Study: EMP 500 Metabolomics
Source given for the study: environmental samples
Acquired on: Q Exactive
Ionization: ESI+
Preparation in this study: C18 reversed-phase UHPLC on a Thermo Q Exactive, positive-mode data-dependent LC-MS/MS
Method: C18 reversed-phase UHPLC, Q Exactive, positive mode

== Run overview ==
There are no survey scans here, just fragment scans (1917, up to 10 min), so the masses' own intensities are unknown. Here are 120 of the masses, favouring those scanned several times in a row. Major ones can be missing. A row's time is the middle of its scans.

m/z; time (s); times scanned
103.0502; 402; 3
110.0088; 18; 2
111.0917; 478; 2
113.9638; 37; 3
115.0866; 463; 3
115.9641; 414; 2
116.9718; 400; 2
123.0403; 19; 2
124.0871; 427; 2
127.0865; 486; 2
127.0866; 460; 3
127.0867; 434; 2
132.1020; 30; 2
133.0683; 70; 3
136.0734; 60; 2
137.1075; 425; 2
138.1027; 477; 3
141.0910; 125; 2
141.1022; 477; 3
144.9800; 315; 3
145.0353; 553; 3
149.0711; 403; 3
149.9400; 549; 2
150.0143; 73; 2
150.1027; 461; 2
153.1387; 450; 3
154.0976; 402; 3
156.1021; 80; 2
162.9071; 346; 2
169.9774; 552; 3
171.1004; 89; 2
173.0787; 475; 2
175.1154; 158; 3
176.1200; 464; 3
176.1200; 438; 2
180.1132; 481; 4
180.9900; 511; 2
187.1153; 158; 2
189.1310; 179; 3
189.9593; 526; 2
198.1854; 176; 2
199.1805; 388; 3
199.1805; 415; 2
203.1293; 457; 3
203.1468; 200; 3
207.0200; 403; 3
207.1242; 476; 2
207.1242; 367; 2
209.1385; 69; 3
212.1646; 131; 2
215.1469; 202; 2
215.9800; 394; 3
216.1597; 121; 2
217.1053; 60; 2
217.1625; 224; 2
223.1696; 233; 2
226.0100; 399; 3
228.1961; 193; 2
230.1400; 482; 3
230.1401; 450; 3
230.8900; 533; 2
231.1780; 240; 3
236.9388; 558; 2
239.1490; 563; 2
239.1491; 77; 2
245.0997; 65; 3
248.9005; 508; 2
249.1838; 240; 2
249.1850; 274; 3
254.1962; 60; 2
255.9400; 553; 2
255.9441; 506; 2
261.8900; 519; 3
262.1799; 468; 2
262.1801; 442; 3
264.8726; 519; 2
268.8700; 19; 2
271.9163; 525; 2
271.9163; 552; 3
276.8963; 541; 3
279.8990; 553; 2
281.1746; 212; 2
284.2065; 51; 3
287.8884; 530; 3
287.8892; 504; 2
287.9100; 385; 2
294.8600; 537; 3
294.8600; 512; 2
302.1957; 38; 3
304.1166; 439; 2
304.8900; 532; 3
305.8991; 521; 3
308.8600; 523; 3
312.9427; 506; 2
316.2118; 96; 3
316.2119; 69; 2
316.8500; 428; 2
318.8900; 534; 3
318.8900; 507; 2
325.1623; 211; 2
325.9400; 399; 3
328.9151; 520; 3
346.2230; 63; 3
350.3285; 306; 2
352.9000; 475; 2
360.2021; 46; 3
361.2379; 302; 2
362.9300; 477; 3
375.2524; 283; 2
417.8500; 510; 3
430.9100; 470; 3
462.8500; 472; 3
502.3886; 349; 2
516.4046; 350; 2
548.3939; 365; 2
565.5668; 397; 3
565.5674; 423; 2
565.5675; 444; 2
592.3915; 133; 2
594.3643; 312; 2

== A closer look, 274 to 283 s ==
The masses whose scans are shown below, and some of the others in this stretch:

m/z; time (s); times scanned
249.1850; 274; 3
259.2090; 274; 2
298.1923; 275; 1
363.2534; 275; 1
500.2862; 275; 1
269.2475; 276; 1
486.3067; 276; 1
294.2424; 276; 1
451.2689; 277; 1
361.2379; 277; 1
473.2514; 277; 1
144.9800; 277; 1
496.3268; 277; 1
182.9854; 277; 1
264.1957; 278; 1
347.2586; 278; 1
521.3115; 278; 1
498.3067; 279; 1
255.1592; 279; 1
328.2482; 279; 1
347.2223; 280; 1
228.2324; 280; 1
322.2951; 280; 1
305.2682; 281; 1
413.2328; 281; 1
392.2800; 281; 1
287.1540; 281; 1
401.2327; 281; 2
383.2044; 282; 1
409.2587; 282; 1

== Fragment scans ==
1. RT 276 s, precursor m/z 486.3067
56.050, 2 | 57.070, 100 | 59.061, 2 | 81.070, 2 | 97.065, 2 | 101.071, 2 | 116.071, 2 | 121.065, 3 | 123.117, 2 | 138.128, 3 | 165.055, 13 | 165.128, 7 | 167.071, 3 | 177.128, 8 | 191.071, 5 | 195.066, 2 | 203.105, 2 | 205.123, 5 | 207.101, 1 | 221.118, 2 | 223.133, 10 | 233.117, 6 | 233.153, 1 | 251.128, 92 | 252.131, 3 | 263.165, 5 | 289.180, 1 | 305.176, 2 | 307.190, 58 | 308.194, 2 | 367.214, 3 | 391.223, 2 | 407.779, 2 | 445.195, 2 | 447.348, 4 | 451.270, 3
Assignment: C25H44NO8+; most likely C25H40O8 as [M+NH4]+. No structure assigned.
Peaks:
  307.190: C18H27O4+
  263.165: C16H23O3+
  251.128: C14H19O4+
  233.117: C14H17O3+
  223.133: C13H19O3+
  205.123: C13H17O2+
  191.071: C11H11O3+
  177.128: C12H17O+
  165.128: C11H17O+
  165.055: C9H9O3+
  57.070: C4H9+

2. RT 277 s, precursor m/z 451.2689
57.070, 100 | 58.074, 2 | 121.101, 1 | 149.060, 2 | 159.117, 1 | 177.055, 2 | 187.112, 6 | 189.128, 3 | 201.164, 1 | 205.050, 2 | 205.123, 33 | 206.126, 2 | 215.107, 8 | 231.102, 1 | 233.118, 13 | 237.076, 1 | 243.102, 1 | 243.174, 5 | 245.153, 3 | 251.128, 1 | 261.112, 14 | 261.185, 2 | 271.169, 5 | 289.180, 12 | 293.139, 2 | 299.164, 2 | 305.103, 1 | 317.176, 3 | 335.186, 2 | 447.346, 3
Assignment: Appears at about the same time as scan 1, and the two masses fit one molecule, C25H40O8, as [M+NH4]+ there and [M+H-H2O]+ here. The ion is then C25H39O7+.
Peaks:
  289.180: C18H25O3+
  271.169: C18H23O2+
  261.112: C15H17O4+
  243.174: C17H23O+
  233.118: C14H17O3+
  215.107: C14H15O2+
  205.123: C13H17O2+
  187.112: C13H15O+
  57.070: C4H9+

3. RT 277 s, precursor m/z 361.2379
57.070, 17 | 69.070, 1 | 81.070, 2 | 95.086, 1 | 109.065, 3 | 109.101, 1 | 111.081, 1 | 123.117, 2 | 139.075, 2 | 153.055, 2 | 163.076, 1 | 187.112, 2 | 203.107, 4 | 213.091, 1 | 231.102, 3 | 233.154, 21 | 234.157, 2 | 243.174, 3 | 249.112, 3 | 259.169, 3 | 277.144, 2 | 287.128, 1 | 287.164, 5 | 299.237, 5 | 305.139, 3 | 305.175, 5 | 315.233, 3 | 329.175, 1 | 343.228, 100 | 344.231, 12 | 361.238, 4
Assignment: Composition C22H33O4+; not identified further.
Peaks:
  361.238: C22H33O4+ precursor
  343.228: C22H31O3+ (loss of H2O)
  305.175: C18H25O4+ (loss of C4H8)
  299.237: C21H31O+ (loss of CH2O3)
  287.164: C18H23O3+ (loss of C4H10O)
  233.154: C15H21O2+
  203.107: C13H15O2+
  57.070: C4H9+

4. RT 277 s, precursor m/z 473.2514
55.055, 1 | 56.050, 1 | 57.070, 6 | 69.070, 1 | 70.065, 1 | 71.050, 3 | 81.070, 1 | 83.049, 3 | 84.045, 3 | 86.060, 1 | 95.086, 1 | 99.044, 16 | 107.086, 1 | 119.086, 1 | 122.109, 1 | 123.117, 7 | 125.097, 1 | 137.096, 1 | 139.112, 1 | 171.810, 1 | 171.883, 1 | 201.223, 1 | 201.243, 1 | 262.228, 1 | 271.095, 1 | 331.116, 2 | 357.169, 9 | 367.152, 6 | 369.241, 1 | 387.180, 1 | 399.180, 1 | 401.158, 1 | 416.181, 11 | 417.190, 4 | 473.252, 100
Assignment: Best ion formula, uncertain: C25H38NaO7+.
Peaks:
  473.252: C25H38NaO7+ precursor
  417.190: C21H30NaO7+ (loss of C4H8)
  416.181: C21H29NaO7+•
  401.158: C20H26NaO7+ (loss of C5H12)
  399.180: C21H28NaO6+ (loss of C4H10O)
  357.169: C19H26NaO5+
  331.116: C16H20NaO6+
  271.095: C14H16NaO4+
  139.112: C9H15O+
  137.096: C9H13O+
  125.097: C8H13O+
  123.117: C9H15+
  119.086: C9H11+
  107.086: C8H11+
  99.044: C5H7O2+
  95.086: C7H11+
  83.049: C5H7O+
  81.070: C6H9+
  71.050: C4H7O+
  69.070: C5H9+
  57.070: C4H9+
  55.055: C4H7+

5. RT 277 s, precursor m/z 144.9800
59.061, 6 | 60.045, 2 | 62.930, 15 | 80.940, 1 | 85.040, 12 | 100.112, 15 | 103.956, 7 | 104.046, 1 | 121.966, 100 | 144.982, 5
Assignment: No annotation.

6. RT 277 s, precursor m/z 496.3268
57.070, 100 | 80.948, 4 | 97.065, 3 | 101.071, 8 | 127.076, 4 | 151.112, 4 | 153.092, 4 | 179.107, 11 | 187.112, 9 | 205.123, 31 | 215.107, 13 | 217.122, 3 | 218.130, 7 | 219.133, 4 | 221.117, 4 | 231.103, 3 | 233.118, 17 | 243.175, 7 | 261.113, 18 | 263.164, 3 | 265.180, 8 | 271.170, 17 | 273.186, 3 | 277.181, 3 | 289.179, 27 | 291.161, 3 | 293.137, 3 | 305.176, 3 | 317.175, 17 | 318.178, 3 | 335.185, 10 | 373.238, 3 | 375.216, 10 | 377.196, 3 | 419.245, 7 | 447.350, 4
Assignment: C27H46NO7+; most likely C27H42O7 as [M+NH4]+. No structure assigned.
Peaks:
  419.245: C24H35O6+
  335.185: C19H27O5+
  289.179: C18H25O3+
  271.170: C18H23O2+
  265.180: C16H25O3+
  261.113: C15H17O4+
  243.175: C17H23O+
  233.118: C14H17O3+
  215.107: C14H15O2+
  205.123: C13H17O2+
  187.112: C13H15O+
  179.107: C11H15O2+
  153.092: C9H13O2+
  151.112: C10H15O+
  127.076: C7H11O2+
  57.070: C4H9+

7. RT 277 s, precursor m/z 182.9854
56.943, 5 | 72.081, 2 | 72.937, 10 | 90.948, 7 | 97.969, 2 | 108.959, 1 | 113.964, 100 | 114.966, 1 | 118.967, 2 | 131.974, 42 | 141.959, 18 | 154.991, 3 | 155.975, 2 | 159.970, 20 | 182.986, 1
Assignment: Reads as inorganic or metal-containing ion.

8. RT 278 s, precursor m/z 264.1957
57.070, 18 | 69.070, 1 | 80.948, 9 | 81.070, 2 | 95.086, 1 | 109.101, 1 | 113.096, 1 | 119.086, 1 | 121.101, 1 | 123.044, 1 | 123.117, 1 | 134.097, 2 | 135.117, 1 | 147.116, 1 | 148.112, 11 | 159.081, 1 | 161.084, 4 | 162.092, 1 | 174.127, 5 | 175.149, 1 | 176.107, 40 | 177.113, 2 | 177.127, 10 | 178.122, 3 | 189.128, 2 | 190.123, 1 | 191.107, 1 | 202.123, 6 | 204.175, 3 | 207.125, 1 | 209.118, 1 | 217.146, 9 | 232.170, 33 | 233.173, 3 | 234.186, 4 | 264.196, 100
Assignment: C16H26NO2+; most likely C16H25NO2 as [M+H]+. No structure assigned.
Peaks:
  264.196: C16H26NO2+ precursor
  234.186: C15H24NO+ (loss of CH2O)
  232.170: C15H22NO+ (loss of CH4O)
  217.146: C14H19NO+•
  204.175: C14H22N+ (loss of C2H4O2)
  202.123: C13H16NO+
  189.128: C13H17O+ (loss of C3H9NO)
  178.122: C11H16NO+ (loss of C5H10O)
  177.127: C12H17O+ (loss of C4H9NO)
  176.107: C11H14NO+ (loss of C5H12O)
  174.127: C12H16N+ (loss of C4H10O2)
  148.112: C10H14N+
  134.097: C9H12N+
  57.070: C4H9+

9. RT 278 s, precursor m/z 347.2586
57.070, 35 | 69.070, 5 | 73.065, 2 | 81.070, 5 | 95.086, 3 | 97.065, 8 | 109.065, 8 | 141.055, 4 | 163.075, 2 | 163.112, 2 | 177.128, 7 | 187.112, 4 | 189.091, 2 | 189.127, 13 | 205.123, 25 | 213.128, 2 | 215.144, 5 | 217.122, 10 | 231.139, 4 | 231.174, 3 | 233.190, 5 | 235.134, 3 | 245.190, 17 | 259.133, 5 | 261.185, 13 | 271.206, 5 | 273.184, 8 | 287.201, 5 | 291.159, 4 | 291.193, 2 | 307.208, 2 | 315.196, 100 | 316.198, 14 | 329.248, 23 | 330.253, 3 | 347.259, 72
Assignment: Best ion formula, uncertain: C22H35O3+.
Peaks:
  347.259: C22H35O3+ precursor
  329.248: C22H33O2+ (loss of H2O)
  287.201: C19H27O2+ (loss of C3H8O)
  273.184: C18H25O2+ (loss of C4H10O)
  271.206: C19H27O+ (loss of C3H8O2)
  261.185: C17H25O2+ (loss of C5H10O)
  245.190: C17H25O+
  233.190: C16H25O+
  217.122: C14H17O2+
  215.144: C15H19O+
  205.123: C13H17O2+
  189.127: C13H17O+
  177.128: C12H17O+
  109.065: C7H9O+
  97.065: C6H9O+
  81.070: C6H9+
  69.070: C5H9+
  57.070: C4H9+

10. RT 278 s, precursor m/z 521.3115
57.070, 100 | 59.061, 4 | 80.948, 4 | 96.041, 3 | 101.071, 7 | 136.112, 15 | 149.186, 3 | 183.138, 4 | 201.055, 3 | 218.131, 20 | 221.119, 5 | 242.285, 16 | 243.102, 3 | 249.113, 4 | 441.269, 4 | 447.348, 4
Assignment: Fragments with one fitting formula: 136.112 C9H14N+, 101.071 C4H9N2O+, 57.070 C4H9+.

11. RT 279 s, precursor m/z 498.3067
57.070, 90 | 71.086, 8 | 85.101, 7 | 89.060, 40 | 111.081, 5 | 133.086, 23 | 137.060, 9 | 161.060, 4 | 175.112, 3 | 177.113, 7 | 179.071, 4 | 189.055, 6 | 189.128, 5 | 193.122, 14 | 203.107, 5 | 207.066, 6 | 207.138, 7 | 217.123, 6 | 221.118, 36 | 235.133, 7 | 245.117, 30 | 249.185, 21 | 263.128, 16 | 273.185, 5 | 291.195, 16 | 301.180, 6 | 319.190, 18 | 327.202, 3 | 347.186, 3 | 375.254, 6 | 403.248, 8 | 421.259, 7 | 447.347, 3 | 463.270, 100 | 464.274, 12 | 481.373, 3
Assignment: C26H44NO8+; most likely C26H40O8 as [M+NH4]+. No structure assigned.
Peaks:
  463.270: C26H39O7+ (loss of H2O + NH3)
  421.259: C24H37O6+ (loss of C2H7NO2)
  403.248: C24H35O5+
  375.254: C23H35O4+
  319.190: C19H27O4+
  291.195: C18H27O3+
  273.185: C18H25O2+
  263.128: C15H19O4+
  249.185: C16H25O2+
  245.117: C15H17O3+
  235.133: C14H19O3+
  221.118: C13H17O3+
  217.123: C14H17O2+
  207.138: C13H19O2+
  207.066: C11H11O4+
  203.107: C13H15O2+
  193.122: C12H17O2+
  189.128: C13H17O+
  189.055: C11H9O3+
  177.113: C8H17O4+
  161.060: C10H9O2+
  137.060: C8H9O2+
  133.086: C6H13O3+
  111.081: C7H11O+
  89.060: C4H9O2+
  85.101: C6H13+
  71.086: C5H11+
  57.070: C4H9+

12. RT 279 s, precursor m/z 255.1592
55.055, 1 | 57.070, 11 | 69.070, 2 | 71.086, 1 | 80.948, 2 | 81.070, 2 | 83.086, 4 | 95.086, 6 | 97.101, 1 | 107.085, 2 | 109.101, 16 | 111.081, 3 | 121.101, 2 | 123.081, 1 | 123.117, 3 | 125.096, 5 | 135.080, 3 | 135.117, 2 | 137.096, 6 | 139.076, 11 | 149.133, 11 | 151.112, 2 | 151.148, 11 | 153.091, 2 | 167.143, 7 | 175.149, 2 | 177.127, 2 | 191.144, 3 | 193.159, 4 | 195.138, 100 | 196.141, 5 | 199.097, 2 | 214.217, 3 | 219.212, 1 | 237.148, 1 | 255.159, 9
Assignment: Composition C14H23O4+; not identified further.
Peaks:
  255.159: C14H23O4+ precursor
  195.138: C12H19O2+ (loss of C2H4O2)
  167.143: C11H19O+ (loss of C3H4O3)
  151.148: C11H19+
  149.133: C11H17+
  139.076: C8H11O2+
  137.096: C9H13O+
  125.096: C8H13O+
  109.101: C8H13+
  95.086: C7H11+
  57.070: C4H9+

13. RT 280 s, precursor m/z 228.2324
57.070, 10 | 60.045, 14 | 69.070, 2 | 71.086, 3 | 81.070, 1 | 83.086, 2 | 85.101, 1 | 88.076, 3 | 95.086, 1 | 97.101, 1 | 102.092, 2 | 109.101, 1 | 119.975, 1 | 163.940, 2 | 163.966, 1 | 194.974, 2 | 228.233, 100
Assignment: C14H30NO+; most likely C14H29NO as [M+H]+. No structure assigned.
Peaks:
  228.233: C14H30NO+ precursor
  109.101: C8H13+
  102.092: C5H12NO+
  95.086: C7H11+
  88.076: C4H10NO+
  85.101: C6H13+
  83.086: C6H11+
  71.086: C5H11+
  69.070: C5H9+
  60.045: C2H6NO+
  57.070: C4H9+
Candidates for C14H29NO [M+H]+, with the chance of each:
  N-dodecylacetamide, CCCCCCCCCCCCNC(C)=O: 0.11
  Tetradecanamide, CCCCCCCCCCCCCC(N)=O: 0.03
  other: 0.86

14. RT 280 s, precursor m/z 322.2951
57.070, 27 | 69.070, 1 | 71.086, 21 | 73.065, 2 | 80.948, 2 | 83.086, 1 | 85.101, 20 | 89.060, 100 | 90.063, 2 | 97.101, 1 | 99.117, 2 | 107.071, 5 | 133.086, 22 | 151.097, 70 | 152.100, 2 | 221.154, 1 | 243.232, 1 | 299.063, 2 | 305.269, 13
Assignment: Likely 2-[2-(2-undecoxyethoxy)ethoxy]ethanol, CCCCCCCCCCCOCCOCCOCCO or a close isomer (C17H36O4, [M+NH4]+). Class: Organooxygen compounds.
Peaks:
  305.269: C17H37O4+ (loss of NH3)
  151.097: C6H15O4+
  107.071: C4H11O3+
  85.101: C6H13+
  71.086: C5H11+
  57.070: C4H9+

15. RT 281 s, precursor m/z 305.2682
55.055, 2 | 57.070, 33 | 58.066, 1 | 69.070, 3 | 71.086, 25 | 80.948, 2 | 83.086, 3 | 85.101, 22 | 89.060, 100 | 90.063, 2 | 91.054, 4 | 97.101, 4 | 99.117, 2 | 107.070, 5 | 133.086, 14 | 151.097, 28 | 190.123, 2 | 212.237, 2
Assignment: Appears at about the same time as scan 14, and together they fit one molecule, C17H36O4, as [M+NH4]+ there and [M+H]+ here. Likely 2-[2-(2-undecoxyethoxy)ethoxy]ethanol, CCCCCCCCCCCOCCOCCOCCO or a close isomer (C17H36O4, [M+H]+). Class: Organooxygen compounds.
Peaks:
  151.097: C6H15O4+
  107.070: C4H11O3+
  85.101: C6H13+
  71.086: C5H11+
  57.070: C4H9+

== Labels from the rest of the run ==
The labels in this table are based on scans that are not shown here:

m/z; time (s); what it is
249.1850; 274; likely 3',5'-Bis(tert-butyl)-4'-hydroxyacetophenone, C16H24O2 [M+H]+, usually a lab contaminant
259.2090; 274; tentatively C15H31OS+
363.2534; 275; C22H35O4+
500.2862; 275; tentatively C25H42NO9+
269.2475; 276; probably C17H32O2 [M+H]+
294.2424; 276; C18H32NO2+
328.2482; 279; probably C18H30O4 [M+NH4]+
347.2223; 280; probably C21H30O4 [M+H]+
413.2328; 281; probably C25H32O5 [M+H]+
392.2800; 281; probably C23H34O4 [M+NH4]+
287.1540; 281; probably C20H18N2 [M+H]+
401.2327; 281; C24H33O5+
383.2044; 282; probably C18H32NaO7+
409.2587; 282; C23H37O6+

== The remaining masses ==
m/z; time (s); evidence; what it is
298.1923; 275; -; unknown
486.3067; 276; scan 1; probably C25H40O8 [M+NH4]+
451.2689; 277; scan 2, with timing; probably [M+H-H2O]+ of the molecule that gives 486.3067 (C25H40O8)
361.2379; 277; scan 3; C22H33O4+
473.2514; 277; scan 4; tentatively C25H38NaO7+
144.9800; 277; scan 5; unknown
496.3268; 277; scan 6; probably C27H42O7 [M+NH4]+
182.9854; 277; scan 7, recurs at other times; probably an inorganic or metal-containing ion (perhaps background, or a peak's tail)
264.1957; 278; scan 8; probably C16H25NO2 [M+H]+
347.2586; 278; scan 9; tentatively C22H35O3+
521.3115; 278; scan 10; unknown
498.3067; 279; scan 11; probably C26H40O8 [M+NH4]+
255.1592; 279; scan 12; C14H23O4+
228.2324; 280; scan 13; probably C14H29NO [M+H]+
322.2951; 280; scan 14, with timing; probably [M+NH4]+ of the molecule that gives 305.2682 (likely 2-[2-(2-undecoxyethoxy)ethoxy]ethanol or an isomer), usually a lab contaminant
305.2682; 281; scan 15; likely 2-[2-(2-undecoxyethoxy)ethoxy]ethanol or an isomer, C17H36O4 [M+H]+, usually a lab contaminant

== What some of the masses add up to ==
- At 276 s, 2 masses probably come from one molecule, C25H40O8: 486.3067 [M+NH4]+ and 451.2689 [M+H-H2O]+.
- At 281 s, 2 masses probably come from one molecule, likely 2-[2-(2-undecoxyethoxy)ethoxy]ethanol or an isomer (C17H36O4), usually a lab contaminant: 305.2682 [M+H]+ and 322.2951 [M+NH4]+.